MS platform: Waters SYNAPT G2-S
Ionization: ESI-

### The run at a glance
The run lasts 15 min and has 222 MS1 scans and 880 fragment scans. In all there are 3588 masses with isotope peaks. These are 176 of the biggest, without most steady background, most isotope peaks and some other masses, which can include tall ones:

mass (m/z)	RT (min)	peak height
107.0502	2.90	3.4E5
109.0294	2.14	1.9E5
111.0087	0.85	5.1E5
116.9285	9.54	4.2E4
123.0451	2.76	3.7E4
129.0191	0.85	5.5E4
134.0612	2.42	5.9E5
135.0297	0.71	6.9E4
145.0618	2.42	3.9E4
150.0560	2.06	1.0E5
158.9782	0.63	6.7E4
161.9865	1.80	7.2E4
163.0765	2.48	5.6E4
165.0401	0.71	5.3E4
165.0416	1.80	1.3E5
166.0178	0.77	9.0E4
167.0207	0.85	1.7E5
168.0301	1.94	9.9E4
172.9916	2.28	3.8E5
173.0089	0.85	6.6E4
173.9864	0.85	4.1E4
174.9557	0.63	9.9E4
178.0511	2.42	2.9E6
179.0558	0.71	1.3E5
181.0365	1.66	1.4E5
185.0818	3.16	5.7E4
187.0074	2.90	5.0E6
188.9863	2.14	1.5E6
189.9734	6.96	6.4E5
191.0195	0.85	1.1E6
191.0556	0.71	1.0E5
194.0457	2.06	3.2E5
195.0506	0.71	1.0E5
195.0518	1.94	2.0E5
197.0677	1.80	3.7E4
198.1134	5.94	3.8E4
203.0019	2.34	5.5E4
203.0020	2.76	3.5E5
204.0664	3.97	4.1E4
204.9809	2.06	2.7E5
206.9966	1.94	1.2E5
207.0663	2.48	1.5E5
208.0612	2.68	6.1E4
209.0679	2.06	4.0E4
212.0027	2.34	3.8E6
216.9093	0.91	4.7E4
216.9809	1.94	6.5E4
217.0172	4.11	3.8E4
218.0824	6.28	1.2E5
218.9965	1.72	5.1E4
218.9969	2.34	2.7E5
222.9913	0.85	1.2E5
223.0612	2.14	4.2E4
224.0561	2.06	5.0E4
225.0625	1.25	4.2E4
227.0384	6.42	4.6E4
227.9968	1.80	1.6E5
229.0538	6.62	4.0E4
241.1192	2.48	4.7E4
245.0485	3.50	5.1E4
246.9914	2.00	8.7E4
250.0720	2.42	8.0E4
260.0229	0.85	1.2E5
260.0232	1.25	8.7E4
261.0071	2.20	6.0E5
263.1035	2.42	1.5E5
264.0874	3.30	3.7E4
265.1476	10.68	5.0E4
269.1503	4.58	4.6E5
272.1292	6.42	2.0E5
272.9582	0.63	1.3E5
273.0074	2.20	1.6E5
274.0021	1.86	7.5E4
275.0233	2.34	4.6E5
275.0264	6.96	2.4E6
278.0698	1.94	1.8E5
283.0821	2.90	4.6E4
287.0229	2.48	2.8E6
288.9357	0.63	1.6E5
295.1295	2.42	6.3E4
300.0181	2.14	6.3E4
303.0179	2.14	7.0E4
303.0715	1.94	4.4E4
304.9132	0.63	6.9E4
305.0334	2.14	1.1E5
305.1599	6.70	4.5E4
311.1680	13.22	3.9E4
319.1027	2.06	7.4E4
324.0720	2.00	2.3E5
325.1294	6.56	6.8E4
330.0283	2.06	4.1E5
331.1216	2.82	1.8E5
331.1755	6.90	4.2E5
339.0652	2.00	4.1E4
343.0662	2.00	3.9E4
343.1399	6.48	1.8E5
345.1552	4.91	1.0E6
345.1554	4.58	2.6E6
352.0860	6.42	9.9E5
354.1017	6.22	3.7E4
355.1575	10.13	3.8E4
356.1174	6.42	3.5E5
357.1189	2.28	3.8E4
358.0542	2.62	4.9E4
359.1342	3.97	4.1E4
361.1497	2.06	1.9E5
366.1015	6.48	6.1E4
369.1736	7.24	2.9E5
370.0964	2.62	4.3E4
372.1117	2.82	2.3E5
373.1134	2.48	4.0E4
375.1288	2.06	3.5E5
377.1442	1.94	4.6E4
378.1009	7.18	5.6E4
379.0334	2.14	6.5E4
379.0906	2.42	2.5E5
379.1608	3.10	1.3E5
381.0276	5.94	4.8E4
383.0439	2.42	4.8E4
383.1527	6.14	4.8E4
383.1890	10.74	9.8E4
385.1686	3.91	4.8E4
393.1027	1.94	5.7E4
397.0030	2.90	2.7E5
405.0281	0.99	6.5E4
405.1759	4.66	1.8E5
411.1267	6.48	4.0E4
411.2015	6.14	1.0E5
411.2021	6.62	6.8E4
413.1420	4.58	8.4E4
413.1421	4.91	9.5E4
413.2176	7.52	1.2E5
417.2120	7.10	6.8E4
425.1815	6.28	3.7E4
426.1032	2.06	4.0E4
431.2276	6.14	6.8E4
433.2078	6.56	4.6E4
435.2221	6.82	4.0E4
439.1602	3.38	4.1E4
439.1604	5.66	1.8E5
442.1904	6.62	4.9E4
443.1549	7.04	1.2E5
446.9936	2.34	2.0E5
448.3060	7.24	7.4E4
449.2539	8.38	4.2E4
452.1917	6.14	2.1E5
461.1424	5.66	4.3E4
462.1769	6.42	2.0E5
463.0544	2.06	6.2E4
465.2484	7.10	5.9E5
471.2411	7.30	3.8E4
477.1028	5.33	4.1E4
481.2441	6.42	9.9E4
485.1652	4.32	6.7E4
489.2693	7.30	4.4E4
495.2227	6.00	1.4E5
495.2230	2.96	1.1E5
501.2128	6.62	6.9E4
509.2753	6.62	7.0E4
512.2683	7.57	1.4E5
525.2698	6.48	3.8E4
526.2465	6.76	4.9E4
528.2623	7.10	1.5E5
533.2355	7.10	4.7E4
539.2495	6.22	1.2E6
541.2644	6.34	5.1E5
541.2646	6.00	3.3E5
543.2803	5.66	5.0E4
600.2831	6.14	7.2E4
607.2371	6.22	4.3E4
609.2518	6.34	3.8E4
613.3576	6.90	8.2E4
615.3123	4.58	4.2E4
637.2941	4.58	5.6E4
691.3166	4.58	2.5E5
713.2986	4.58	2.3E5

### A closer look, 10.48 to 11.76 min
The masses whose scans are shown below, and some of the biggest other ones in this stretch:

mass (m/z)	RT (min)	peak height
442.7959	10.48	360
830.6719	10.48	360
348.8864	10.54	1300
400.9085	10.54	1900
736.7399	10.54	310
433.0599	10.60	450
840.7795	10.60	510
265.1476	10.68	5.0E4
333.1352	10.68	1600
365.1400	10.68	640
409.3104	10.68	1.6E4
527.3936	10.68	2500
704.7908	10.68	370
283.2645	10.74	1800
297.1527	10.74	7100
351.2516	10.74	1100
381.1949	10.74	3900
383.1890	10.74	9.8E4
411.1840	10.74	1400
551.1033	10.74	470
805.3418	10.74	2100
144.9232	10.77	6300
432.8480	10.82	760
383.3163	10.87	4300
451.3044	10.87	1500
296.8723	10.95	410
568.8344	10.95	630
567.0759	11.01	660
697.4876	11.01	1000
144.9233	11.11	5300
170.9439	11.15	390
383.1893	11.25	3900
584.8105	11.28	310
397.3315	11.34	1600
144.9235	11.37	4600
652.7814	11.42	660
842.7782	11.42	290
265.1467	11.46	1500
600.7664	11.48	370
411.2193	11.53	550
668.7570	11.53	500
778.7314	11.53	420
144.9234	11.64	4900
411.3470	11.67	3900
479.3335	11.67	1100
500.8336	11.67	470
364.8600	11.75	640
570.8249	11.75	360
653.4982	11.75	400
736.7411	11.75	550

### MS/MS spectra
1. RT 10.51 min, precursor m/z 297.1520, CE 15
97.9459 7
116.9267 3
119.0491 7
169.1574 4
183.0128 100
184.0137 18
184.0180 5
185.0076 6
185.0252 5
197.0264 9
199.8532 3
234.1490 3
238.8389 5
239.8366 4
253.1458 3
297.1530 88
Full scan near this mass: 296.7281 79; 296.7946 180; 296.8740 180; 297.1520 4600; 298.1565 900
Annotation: Ion C16H25O3S-, likely [M-H]- of C16H26O3S; structure open. A better scan would help confirm this.
Fragment ions: 297.1530: C16H25O3S- (precursor); 197.0264: C9H9O3S-; 183.0128: C8H7O3S-; 119.0491: C8H7O-
Chance of each structure for C16H26O3S [M-H]-: 0.12 4-decan-5-ylbenzenesulfonic acid, CCCCCC(CCCC)c1ccc(S(=O)(=O)O)cc1; 0.04 4-decan-3-ylbenzenesulfonic acid, CCCCCCCC(CC)c1ccc(S(=O)(=O)O)cc1; 0.03 C10-LAS, CCCCCCC(CCC)c1ccc(S(=O)(=O)O)cc1; 0.81 not listed

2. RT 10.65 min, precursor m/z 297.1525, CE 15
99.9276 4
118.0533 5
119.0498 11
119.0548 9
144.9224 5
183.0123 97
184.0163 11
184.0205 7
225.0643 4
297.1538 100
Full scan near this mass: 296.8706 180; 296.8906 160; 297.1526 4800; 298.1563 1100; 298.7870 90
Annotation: Ion C16H25O3S-, likely [M-H]- of C16H26O3S; structure open. A better scan would help confirm this.
Fragment ions: 297.1538: C16H25O3S- (precursor); 183.0123: C8H7O3S-; 119.0548: C5H11OS-; 119.0498: C8H7O-

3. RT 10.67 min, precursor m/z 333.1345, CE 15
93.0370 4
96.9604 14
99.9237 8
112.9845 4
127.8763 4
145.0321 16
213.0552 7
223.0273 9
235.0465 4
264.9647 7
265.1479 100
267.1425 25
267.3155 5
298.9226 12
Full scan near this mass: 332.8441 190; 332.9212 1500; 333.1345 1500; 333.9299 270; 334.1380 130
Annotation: Ion C13H26NaO6S-, likely [M-H+HCOONa]- of C12H26O4S; structure open. This ion alone may not settle the call. The spectrum may be mixed.
Fragment ions: 265.1479: C12H25O4S-; 213.0552: C8H14NaO3S-; 145.0321: C6H9O2S-; 112.9845: C2H2NaO4-; 96.9604: HO4S-; 93.0370: C3H9OS-

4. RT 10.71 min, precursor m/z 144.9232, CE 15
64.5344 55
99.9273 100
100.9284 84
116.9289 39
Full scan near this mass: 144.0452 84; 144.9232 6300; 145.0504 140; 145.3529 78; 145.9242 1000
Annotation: Reads as metal adduct ion. A better scan would help confirm this.

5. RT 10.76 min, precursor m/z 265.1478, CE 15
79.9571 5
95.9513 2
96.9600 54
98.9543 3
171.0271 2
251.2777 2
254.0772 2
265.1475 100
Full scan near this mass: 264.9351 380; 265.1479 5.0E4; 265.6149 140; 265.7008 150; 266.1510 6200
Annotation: Elutes with scan 3, and the two masses fit one molecule, C12H26O4S, as [M-H+HCOONa]- there and [M-H]- here. The ion is then C12H25O4S-.
Fragment ions: 265.1475: C12H25O4S- (precursor); 96.9600: HO4S-
Chance of each structure for C12H26O4S [M-H]-: 0.28 Dodecyl sulfate, CCCCCCCCCCCCOS(=O)(=O)O; 0.05 dodecan-5-yl hydrogen sulfate, CCCCCCCC(CCCC)OS(=O)(=O)O; 0.05 dodecan-6-yl hydrogen sulfate, CCCCCCC(CCCCC)OS(=O)(=O)O; 0.04 dodecan-4-yl hydrogen sulfate, CCCCCCCCC(CCC)OS(=O)(=O)O; 0.03 10-methylundecyl hydrogen sulfate, CC(C)CCCCCCCCCOS(=O)(=O)O; 0.55 not listed

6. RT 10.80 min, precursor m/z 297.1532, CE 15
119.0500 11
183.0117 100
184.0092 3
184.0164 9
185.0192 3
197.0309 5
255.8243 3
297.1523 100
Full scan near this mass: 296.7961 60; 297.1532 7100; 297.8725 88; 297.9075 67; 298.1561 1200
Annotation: Ion C16H25O3S-, likely [M-H]- of C16H26O3S; structure open. Likely class: Benzene and substituted derivatives. A better scan would help confirm this.
Fragment ions: 297.1523: C16H25O3S- (precursor); 183.0117: C8H7O3S-; 119.0500: C8H7O-

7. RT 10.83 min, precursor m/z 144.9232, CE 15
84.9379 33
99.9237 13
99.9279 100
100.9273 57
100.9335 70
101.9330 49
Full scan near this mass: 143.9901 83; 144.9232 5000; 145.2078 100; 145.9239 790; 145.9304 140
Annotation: Reads as inorganic or metal-containing ion. A better scan would help confirm this.

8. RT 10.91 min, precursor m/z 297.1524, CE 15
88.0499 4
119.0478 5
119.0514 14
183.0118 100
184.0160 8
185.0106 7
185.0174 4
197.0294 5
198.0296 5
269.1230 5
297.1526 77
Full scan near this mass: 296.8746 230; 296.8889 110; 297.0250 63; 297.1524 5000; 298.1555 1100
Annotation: Ion C16H25O3S-, likely [M-H]- of C16H26O3S; structure open. A better scan would help confirm this.
Fragment ions: 297.1526: C16H25O3S- (precursor); 269.1230: C14H21O3S-; 197.0294: C9H9O3S-; 183.0118: C8H7O3S-; 119.0514: C8H7O-

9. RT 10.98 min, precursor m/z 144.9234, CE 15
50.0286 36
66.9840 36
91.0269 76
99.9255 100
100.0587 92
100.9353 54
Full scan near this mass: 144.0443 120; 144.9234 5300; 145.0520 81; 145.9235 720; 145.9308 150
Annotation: Reads as inorganic or metal-containing ion. A better scan would help confirm this.

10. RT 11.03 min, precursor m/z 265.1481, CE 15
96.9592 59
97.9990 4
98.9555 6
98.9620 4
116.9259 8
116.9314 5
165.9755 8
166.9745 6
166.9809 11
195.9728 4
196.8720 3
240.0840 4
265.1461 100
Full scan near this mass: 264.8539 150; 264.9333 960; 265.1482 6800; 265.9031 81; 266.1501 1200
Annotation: This mass peaks at the same time as that of scan 3, and the two masses fit one molecule, C12H26O4S, as [M-H+HCOONa]- there and [M-H]- here. The ion is then C12H25O4S-.
Fragment ions: 265.1461: C12H25O4S- (precursor); 96.9592: HO4S-
Chance of each structure for C12H26O4S [M-H]-: 0.30 Dodecyl sulfate, CCCCCCCCCCCCOS(=O)(=O)O; 0.70 not listed

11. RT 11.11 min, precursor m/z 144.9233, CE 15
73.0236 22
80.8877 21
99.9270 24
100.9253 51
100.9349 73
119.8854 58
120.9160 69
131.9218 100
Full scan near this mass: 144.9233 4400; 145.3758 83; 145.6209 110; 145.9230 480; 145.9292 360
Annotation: Reads as inorganic or metal-containing ion. A better scan would help confirm this.

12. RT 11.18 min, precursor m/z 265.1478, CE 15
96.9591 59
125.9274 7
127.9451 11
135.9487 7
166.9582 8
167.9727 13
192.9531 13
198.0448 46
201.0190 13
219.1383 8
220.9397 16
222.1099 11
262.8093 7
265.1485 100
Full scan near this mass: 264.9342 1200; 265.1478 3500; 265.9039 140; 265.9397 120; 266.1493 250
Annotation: This mass peaks at the same time as that of scan 3, and together they fit one molecule, C12H26O4S, as [M-H+HCOONa]- there and [M-H]- here. That would make the ion C12H25O4S-.

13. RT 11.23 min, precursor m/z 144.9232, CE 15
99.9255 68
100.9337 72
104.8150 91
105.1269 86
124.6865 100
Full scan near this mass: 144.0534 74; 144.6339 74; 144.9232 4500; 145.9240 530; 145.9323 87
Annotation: Reads as metal adduct ion. A better scan would help confirm this.

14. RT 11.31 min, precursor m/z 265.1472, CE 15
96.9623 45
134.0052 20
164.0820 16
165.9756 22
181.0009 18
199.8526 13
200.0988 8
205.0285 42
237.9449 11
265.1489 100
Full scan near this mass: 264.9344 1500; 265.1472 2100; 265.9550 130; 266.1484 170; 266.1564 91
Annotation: This mass peaks at the same time as that of scan 3, and together they fit one molecule, C12H26O4S, as [M-H+HCOONa]- there and [M-H]- here. The ion is then C12H25O4S-.

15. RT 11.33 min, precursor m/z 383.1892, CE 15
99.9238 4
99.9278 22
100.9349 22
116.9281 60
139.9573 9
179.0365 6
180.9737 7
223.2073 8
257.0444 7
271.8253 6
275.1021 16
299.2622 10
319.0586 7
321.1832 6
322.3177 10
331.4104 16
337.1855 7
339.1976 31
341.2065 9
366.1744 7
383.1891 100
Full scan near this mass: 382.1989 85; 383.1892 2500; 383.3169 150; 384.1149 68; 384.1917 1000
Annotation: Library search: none. Formula: undetermined. Neutral losses: CO2 to 339.1976, CH2O2 to 337.1855.

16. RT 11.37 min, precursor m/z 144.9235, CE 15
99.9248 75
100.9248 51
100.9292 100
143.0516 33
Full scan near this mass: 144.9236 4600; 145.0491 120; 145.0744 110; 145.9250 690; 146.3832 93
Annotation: Reads as inorganic or metal-containing ion. A better scan would help confirm this.

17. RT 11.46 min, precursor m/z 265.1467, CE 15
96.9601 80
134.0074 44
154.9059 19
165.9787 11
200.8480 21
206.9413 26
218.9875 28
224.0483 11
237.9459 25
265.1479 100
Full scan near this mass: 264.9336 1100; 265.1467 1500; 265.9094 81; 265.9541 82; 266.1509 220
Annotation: Tentative composition C12H25O4S-. A better scan would help confirm this. Much of the strong signal is not assigned to this ion. The spectrum may be mixed.

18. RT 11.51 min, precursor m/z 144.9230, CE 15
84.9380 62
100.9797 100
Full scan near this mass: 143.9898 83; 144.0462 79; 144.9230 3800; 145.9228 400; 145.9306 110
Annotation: Reads as inorganic or metal-containing ion. A better scan would help confirm this.

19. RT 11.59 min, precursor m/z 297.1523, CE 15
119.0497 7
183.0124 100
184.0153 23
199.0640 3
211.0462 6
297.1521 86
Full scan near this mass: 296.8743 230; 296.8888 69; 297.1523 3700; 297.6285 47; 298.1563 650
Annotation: Ion C16H25O3S-, likely [M-H]- of C16H26O3S; structure open. A better scan would help confirm this.
Fragment ions: 297.1521: C16H25O3S- (precursor); 183.0124: C8H7O3S-; 119.0497: C8H7O-
Chance of each structure for C16H26O3S [M-H]-: 0.29 4-decylbenzenesulfonic acid, CCCCCCCCCCc1ccc(S(=O)(=O)O)cc1; 0.03 4-decan-3-ylbenzenesulfonic acid, CCCCCCCC(CC)c1ccc(S(=O)(=O)O)cc1; 0.68 not listed

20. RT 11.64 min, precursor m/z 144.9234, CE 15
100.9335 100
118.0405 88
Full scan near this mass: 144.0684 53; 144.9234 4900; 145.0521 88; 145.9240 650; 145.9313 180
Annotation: Reads as inorganic or metal-containing ion. A better scan would help confirm this.

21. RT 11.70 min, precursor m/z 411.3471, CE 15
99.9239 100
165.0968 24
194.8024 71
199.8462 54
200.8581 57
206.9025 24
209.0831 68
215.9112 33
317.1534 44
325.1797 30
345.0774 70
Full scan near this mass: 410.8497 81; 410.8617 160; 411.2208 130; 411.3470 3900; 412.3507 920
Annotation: Tentative composition C25H47O4-. Much of the strong signal is not assigned to this ion.

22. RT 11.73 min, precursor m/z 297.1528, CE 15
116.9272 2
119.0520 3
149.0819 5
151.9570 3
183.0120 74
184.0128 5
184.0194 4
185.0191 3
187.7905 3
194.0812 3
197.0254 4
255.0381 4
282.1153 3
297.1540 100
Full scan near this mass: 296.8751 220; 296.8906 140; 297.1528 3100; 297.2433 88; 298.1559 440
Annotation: Ion C16H25O3S-, likely [M-H]- of C16H26O3S; structure open. A better scan would help confirm this.
Fragment ions: 297.1540: C16H25O3S- (precursor); 183.0120: C8H7O3S-

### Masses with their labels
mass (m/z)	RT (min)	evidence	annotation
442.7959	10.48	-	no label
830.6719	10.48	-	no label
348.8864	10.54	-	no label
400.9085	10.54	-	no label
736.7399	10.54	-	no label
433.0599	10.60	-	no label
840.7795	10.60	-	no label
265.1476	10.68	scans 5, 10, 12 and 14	probably C12H26O4S [M-H]-
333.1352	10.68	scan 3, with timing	probably [M-H+HCOONa]- of the molecule that gives 265.1476 (C12H26O4S)
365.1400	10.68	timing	probably [M-H+HCOONa]- of the molecule that gives 297.1527 (C16H26O3S)
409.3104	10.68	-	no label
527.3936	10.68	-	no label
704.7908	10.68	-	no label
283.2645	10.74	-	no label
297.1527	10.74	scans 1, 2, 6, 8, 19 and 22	probably C16H26O3S [M-H]-
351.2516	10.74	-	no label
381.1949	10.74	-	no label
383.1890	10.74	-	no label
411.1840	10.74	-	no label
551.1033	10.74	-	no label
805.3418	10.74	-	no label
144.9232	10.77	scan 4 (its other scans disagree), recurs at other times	probably a metal adduct ion (perhaps background, or a peak's tail)
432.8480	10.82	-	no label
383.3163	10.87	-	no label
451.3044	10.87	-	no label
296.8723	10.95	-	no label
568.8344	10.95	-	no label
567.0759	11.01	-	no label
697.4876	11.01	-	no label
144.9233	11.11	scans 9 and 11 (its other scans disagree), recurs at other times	probably an inorganic or metal-containing ion (perhaps background, or a peak's tail)
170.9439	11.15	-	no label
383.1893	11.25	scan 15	no label
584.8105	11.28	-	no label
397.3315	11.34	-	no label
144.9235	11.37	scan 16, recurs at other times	probably an inorganic or metal-containing ion (perhaps background, or a peak's tail)
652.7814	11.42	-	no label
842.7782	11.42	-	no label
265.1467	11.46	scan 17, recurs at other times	tentatively C12H25O4S- (the spectrum may be mixed) (perhaps background, or a peak's tail)
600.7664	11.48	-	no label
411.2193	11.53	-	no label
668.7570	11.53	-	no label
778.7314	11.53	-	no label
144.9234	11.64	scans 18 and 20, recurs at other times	probably an inorganic or metal-containing ion (perhaps background, or a peak's tail)
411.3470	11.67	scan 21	tentatively C25H47O4- (the spectrum may be mixed)
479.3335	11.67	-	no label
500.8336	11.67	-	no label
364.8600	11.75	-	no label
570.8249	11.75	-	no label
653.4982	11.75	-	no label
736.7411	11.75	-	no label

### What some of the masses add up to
- At 10.68 min, 2 masses probably come from one molecule, C12H26O4S: 265.1476 [M-H]- and 333.1352 [M-H+HCOONa]-.
- At 10.74 min, 2 masses probably come from one molecule, C16H26O3S: 297.1527 [M-H]- and 365.1400 [M-H+HCOONa]-.